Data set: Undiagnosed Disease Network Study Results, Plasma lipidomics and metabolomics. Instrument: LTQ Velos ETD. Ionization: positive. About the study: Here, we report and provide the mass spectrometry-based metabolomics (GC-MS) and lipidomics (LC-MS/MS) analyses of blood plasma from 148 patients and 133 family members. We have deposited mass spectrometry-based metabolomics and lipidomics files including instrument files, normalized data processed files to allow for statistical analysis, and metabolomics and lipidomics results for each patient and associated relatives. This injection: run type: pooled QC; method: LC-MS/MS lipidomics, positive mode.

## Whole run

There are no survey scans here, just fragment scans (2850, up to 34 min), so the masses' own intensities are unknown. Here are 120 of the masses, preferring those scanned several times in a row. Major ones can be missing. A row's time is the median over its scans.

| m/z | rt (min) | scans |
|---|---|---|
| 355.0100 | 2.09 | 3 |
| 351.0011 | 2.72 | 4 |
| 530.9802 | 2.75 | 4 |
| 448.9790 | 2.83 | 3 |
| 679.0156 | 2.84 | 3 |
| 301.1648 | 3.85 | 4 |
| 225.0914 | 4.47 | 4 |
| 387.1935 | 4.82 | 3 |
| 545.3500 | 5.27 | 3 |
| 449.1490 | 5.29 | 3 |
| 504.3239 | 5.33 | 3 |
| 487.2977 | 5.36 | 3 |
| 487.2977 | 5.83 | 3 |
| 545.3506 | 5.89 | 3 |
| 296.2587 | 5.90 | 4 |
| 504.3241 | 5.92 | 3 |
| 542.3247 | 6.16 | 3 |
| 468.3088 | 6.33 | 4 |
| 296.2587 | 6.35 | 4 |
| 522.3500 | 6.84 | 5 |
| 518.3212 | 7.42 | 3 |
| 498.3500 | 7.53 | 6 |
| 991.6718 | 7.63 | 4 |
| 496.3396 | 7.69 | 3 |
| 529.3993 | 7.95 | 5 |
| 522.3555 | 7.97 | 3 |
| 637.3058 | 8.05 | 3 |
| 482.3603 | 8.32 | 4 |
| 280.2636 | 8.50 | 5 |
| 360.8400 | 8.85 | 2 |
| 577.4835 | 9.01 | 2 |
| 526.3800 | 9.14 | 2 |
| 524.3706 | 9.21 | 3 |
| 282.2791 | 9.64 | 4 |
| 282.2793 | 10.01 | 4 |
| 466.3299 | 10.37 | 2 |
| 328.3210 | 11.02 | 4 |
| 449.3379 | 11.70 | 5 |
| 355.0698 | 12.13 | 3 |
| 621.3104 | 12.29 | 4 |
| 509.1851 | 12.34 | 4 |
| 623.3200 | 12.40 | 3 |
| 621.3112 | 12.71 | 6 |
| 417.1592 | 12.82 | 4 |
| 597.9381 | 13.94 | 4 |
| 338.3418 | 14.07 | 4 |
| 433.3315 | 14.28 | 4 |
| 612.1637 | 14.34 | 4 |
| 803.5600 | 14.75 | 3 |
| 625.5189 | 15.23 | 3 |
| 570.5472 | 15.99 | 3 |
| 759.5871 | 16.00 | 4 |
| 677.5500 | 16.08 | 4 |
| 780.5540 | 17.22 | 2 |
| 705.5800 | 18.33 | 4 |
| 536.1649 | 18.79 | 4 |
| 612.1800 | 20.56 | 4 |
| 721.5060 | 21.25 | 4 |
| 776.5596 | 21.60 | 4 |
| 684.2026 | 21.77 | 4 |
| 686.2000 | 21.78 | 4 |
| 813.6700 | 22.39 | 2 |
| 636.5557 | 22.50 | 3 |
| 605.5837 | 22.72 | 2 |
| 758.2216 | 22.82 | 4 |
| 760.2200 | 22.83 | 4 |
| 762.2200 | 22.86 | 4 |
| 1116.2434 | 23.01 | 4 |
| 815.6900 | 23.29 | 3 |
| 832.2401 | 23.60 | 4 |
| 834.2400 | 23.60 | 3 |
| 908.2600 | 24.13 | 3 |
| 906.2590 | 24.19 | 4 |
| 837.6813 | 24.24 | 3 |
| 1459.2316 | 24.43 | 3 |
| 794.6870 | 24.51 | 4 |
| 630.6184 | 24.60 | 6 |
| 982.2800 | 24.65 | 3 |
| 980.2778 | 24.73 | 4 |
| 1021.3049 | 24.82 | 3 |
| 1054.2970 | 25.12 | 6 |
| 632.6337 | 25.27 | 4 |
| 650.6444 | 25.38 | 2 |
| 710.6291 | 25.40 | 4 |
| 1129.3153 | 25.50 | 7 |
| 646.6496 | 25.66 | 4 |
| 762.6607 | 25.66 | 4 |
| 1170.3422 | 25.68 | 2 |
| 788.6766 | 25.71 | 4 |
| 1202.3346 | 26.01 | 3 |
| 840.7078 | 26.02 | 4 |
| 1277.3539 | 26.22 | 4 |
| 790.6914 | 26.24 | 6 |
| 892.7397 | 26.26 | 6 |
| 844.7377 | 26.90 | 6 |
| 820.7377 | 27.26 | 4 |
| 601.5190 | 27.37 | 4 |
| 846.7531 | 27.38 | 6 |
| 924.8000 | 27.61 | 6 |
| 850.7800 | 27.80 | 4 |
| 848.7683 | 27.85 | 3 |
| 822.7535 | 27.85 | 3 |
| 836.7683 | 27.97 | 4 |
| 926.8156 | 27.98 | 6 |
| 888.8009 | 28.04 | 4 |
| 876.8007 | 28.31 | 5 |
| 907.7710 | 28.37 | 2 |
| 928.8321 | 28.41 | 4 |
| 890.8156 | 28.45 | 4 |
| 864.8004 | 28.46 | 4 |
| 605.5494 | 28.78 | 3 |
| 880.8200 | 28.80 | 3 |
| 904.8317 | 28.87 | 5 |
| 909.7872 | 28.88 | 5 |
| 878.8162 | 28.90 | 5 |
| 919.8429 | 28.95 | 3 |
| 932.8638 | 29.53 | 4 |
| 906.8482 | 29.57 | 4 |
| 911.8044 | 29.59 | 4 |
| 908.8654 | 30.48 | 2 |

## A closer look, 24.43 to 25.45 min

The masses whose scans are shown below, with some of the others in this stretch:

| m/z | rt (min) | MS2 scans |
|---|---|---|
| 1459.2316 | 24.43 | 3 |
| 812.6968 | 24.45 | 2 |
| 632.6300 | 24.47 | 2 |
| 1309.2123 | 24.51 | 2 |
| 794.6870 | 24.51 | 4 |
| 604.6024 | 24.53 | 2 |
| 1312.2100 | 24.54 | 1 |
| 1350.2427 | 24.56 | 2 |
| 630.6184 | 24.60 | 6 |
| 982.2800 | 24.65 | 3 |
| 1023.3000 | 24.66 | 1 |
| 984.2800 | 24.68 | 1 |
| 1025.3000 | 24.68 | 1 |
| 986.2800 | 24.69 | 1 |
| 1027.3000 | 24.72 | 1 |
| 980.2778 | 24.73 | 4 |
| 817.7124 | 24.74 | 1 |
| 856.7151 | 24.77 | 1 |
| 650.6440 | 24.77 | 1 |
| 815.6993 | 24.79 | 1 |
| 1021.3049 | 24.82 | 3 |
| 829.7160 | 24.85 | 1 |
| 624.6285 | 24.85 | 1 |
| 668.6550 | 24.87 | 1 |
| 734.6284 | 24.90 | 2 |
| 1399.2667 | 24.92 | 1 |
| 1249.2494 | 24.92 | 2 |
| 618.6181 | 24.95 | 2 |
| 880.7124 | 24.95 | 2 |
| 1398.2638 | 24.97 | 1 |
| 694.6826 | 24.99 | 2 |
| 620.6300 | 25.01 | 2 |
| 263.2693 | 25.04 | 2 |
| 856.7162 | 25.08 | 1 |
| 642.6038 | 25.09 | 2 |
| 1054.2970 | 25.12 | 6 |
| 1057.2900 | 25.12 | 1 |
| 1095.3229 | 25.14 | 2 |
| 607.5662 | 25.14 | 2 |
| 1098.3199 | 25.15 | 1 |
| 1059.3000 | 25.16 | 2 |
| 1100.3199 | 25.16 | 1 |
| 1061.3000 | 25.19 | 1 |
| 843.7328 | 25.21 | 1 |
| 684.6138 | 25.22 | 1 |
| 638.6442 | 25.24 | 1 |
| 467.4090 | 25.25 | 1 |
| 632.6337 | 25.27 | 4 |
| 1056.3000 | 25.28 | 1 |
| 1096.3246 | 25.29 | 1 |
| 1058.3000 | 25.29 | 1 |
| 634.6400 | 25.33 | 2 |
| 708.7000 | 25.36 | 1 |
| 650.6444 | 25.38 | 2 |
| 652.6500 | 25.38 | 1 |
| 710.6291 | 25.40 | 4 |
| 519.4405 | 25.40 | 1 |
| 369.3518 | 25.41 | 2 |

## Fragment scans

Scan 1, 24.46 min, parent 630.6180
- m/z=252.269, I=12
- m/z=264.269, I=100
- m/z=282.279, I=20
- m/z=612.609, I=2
A weak lead: Cer 42:2;O2, C42H81NO3, [M+H-H2O]+.
Peak formulas, by exact mass: 252.269 C17H34N+ | 264.269 C18H34N+ | 282.279 C18H36NO+

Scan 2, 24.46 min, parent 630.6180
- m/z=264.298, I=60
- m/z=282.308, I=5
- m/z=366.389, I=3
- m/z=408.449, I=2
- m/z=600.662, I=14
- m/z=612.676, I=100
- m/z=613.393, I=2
Ion formula probably C42H80NO2+. A better scan would help confirm this. Much of the strong signal is not assigned to this ion.

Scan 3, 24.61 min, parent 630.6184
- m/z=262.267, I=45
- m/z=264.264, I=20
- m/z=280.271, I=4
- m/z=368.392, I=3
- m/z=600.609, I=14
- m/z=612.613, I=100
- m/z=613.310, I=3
Ion formula probably C42H80NO2+. A better scan would help confirm this.

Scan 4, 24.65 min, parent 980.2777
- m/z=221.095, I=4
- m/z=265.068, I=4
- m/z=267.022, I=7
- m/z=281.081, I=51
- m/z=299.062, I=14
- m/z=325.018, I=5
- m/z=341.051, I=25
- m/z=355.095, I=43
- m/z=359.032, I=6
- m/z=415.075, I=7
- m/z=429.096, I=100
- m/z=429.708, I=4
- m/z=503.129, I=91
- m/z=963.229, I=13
Likely siloxane background ion. A better scan would help confirm this.

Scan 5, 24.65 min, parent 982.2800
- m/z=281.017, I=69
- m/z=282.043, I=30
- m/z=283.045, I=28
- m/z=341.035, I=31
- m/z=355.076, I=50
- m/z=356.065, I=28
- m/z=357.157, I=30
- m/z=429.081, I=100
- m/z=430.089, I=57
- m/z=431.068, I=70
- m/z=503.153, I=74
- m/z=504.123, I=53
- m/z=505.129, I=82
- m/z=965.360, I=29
Ion formula probably C43H52NO25+. A better scan would help confirm this.
Peak formulas, by exact mass: 281.017 C11H7NO8+• | 283.045 C12H11O8+ | 341.035 C10H13O13+ | 357.157 C20H23NO5+• | 429.081 C21H17O10+ | 430.089 C21H18O10+• | 503.153 C25H27O11+ | 504.123 C34H18NO4+ | 505.129 C31H21O7+

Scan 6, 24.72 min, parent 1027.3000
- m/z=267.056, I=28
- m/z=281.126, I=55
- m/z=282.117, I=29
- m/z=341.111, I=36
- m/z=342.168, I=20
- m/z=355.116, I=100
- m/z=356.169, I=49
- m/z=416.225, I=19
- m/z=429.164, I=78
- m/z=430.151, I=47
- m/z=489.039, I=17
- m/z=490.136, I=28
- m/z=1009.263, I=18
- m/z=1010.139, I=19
Likely siloxane background ion. A better scan would help confirm this.

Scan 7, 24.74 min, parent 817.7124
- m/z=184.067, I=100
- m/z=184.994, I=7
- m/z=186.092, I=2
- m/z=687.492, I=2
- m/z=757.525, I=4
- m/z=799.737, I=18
Ion formula probably C47H98N2O6P+. A better scan would help confirm this.

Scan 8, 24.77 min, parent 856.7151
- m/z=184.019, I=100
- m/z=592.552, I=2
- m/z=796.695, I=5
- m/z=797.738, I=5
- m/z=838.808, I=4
The ion is C50H99NO7P+. A better scan would help confirm this. Much of the strong signal is not assigned to this ion.

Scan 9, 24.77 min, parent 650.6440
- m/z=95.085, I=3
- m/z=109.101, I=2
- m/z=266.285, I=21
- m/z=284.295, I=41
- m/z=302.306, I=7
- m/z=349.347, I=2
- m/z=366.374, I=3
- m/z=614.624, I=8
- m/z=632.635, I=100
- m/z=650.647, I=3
A weak lead: Cer 42:1;O2, C42H83NO3, [M+H]+.
Peak formulas, by exact mass: 266.285 C18H36N+ | 284.295 C18H38NO+ | 302.306 C18H40NO2+ | 614.624 C42H80NO+ (loss of 2 H2O) | 632.635 C42H82NO2+ (loss of H2O) | 650.647 C42H84NO3+ (precursor)

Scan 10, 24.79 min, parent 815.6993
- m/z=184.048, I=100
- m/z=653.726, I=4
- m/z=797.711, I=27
Ion formula probably C47H96N2O6P+.

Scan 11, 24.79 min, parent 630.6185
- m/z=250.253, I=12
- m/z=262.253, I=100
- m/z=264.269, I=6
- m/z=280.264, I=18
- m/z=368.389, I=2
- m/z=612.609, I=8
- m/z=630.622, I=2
A weak lead: Cer 42:2;O2, C42H81NO3, [M+H-H2O]+.
Peak formulas, by exact mass: 250.253 C17H32N+ | 262.253 C18H32N+ | 264.269 C18H34N+ | 280.264 C18H34NO+ | 612.609 C42H78NO+ (loss of H2O) | 630.622 C42H80NO2+ (precursor)

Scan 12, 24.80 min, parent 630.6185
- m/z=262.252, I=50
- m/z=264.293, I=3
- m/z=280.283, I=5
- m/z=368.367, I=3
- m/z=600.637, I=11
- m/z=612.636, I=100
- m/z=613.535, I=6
Ion formula probably C42H80NO2+. Much of the strong signal is not assigned to this ion.

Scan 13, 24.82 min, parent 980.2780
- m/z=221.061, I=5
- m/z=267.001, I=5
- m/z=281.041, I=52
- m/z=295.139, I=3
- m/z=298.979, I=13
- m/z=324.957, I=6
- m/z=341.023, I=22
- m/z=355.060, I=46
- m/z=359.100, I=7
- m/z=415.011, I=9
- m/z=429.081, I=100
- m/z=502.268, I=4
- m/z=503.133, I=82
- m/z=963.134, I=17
Likely siloxane background ion. A better scan would help confirm this.

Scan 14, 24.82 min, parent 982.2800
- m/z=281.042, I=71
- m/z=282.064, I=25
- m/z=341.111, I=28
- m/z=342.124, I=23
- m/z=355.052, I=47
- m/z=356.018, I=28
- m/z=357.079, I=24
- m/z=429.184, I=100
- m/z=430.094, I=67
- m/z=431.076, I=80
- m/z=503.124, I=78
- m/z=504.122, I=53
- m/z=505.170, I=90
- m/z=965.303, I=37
Ion formula probably C43H52NO25+. A better scan would help confirm this.
Peak formulas, by exact mass: 341.111 C15H19NO8+• | 342.124 C23H18O3+• | 355.052 C11H15O13+ | 429.184 C31H25O2+ | 430.094 C24H16NO7+ | 431.076 C24H15O8+ | 503.124 C17H27O17+ | 505.170 C25H29O11+

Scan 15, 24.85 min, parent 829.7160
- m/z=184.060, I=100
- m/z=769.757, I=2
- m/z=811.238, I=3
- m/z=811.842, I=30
Ion formula probably C48H98N2O6P+.

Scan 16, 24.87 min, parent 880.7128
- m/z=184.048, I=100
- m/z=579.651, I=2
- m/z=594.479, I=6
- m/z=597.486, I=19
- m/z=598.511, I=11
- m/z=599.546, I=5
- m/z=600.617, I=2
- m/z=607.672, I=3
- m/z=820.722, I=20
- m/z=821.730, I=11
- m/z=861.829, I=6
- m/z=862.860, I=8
Ion formula probably C52H99NO7P+. A better scan would help confirm this.

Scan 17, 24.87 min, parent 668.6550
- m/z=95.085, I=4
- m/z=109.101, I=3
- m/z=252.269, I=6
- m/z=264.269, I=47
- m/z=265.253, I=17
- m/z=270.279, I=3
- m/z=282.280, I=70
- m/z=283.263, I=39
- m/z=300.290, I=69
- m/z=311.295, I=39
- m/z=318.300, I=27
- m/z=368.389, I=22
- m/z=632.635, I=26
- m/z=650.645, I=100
Probably Cer 42:0;O3, C42H85NO4, as [M+H]+.
Peak formulas, by exact mass: 95.085 C7H11+ | 252.269 C17H34N+ | 264.269 C18H34N+ | 265.253 C18H33O+ | 282.280 C18H36NO+ | 283.263 C18H35O2+ | 300.290 C18H38NO2+ | 311.295 C20H39O2+ | 318.300 C18H40NO3+ | 368.389 C24H50NO+ | 632.635 C42H82NO2+ (loss of 2 H2O) | 650.645 C42H84NO3+ (loss of H2O)

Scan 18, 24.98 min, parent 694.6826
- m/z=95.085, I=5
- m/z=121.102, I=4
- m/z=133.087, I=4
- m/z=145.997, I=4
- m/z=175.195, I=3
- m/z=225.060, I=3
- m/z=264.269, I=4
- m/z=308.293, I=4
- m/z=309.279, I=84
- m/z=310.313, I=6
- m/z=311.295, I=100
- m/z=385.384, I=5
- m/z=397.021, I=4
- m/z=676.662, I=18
Ranked ion formulas (unconfirmed): C43H88N3O3+ 0.30. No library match.

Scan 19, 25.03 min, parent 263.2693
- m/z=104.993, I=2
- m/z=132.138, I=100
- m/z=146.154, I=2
Ion formula probably C14H35N2O2+.
Peak formulas, by exact mass: 132.138 C7H18NO+

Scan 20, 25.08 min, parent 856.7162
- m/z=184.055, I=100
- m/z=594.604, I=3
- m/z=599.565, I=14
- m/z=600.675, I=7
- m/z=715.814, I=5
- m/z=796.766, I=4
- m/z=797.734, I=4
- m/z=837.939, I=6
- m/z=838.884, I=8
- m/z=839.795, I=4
Ion formula probably C50H99NO7P+. A better scan would help confirm this.

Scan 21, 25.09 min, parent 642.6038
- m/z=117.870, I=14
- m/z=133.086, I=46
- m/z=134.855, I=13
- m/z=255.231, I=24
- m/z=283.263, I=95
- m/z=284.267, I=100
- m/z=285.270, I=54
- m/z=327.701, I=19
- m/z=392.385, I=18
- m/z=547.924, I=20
The ion is C39H80NO5+.

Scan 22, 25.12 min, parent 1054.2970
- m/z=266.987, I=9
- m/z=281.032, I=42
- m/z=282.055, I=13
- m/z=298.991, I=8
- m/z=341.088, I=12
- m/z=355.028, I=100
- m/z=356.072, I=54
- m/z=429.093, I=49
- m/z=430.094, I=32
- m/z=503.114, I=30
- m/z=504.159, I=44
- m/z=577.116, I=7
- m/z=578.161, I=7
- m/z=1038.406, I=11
Likely siloxane background ion. A better scan would help confirm this.

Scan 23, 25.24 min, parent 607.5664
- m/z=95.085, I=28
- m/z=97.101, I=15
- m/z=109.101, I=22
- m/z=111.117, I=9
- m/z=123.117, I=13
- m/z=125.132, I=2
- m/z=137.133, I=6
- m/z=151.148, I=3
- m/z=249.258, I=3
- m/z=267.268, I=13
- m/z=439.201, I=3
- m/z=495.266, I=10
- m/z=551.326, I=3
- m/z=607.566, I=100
The ion is C39H75O4+. Likely class: Glycerolipids.
Peak formulas, by exact mass: 95.085 C7H11+ | 97.101 C7H13+ | 109.101 C8H13+ | 111.117 C8H15+ | 123.117 C9H15+ | 125.132 C9H17+ | 137.133 C10H17+ | 151.148 C11H19+ | 249.258 C18H33+ | 267.268 C18H35O+ | 607.566 C39H75O4+ (precursor)

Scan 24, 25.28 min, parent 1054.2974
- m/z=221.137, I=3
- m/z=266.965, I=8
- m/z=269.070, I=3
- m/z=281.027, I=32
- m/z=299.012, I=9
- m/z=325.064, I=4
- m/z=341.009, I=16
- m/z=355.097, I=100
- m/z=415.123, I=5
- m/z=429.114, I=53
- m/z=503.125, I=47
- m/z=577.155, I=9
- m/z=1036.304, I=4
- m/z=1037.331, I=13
Likely siloxane background ion. A better scan would help confirm this.

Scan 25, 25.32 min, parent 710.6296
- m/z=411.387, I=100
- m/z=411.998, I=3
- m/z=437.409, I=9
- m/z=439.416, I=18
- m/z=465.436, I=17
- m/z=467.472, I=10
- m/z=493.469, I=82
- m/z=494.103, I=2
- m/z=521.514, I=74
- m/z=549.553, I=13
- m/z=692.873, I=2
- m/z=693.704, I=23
The ion is C43H84NO6+. A better scan would help confirm this.

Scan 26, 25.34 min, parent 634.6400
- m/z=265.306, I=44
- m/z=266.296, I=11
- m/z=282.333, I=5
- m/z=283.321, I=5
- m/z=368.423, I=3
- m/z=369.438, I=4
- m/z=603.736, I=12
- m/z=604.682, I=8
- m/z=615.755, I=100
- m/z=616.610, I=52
Ion formula probably C42H82NO2+. What was isolated is the M+2 isotope of that ion.

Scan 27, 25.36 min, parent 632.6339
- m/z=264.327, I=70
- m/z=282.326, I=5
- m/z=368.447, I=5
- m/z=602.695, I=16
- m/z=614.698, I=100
Ion formula probably C42H82NO2+. A better scan would help confirm this. Much of the strong signal is not assigned to this ion.

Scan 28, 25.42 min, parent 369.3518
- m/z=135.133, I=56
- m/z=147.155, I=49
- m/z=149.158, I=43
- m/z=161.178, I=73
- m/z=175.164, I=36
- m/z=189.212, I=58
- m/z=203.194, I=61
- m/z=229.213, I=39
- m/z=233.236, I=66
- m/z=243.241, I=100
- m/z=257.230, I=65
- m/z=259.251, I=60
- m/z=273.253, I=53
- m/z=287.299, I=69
Ion formula probably C27H45+. A better scan would help confirm this. Much of the strong signal is not assigned to this ion.

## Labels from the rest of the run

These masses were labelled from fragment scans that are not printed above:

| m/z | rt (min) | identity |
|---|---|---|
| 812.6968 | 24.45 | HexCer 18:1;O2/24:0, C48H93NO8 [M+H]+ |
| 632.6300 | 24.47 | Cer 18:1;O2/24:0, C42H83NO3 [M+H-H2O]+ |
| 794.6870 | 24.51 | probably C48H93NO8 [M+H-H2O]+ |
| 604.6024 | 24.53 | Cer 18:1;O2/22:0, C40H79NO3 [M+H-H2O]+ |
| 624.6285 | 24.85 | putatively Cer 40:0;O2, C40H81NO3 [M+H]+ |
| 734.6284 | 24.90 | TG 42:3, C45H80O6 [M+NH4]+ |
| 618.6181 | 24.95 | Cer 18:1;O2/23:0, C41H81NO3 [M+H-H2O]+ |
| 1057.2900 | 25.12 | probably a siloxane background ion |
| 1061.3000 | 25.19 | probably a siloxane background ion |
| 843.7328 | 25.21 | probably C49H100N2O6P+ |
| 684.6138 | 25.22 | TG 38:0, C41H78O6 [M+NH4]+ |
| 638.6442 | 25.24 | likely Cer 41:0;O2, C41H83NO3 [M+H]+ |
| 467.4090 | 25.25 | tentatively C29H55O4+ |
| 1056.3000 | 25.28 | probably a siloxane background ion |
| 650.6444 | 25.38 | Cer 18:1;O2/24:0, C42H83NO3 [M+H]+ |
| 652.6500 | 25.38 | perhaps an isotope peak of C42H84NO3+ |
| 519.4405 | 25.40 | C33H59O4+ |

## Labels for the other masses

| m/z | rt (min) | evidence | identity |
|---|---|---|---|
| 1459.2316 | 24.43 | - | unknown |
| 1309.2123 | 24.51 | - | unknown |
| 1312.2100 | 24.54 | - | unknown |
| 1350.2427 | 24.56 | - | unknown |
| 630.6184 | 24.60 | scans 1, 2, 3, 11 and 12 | tentatively Cer 42:2;O2, C42H81NO3 [M+H-H2O]+ |
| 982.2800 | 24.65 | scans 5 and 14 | tentatively C43H52NO25+ |
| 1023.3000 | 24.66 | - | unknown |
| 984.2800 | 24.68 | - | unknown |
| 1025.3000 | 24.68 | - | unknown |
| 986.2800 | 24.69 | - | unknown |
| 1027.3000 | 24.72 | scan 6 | probably a siloxane background ion |
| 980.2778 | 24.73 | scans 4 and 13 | probably a siloxane background ion |
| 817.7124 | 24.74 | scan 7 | tentatively C47H98N2O6P+ |
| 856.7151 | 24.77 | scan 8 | probably C50H99NO7P+ (the spectrum may be mixed) |
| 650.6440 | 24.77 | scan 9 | tentatively Cer 42:1;O2, C42H83NO3 [M+H]+ |
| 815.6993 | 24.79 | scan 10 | tentatively C47H96N2O6P+ |
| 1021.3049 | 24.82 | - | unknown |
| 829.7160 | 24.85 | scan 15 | tentatively C48H98N2O6P+ |
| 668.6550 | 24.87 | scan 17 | likely Cer 42:0;O3, C42H85NO4 [M+H]+ |
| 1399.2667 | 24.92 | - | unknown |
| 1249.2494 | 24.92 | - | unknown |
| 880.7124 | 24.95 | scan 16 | tentatively C52H99NO7P+ |
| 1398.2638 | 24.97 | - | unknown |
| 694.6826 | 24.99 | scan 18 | unknown |
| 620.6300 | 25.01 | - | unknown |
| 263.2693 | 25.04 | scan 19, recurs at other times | tentatively C14H35N2O2+ (perhaps background, or a peak's tail) |
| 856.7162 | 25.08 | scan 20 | tentatively C50H99NO7P+ |
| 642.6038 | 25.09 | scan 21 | probably C39H80NO5+ |
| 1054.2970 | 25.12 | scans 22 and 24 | probably a siloxane background ion |
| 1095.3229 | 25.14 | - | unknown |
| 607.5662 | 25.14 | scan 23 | C39H75O4+ |
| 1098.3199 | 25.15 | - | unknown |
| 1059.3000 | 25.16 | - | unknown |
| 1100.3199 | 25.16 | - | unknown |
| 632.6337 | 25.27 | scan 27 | tentatively C42H82NO2+ (the spectrum may be mixed) |
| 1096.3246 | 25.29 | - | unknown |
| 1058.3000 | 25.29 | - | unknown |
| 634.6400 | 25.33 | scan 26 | perhaps an isotope peak of C42H82NO2+ |
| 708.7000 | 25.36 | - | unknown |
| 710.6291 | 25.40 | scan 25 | probably C43H84NO6+ |
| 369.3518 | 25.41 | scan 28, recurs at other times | tentatively C27H45+ (the spectrum may be mixed) (perhaps background, or a peak's tail) |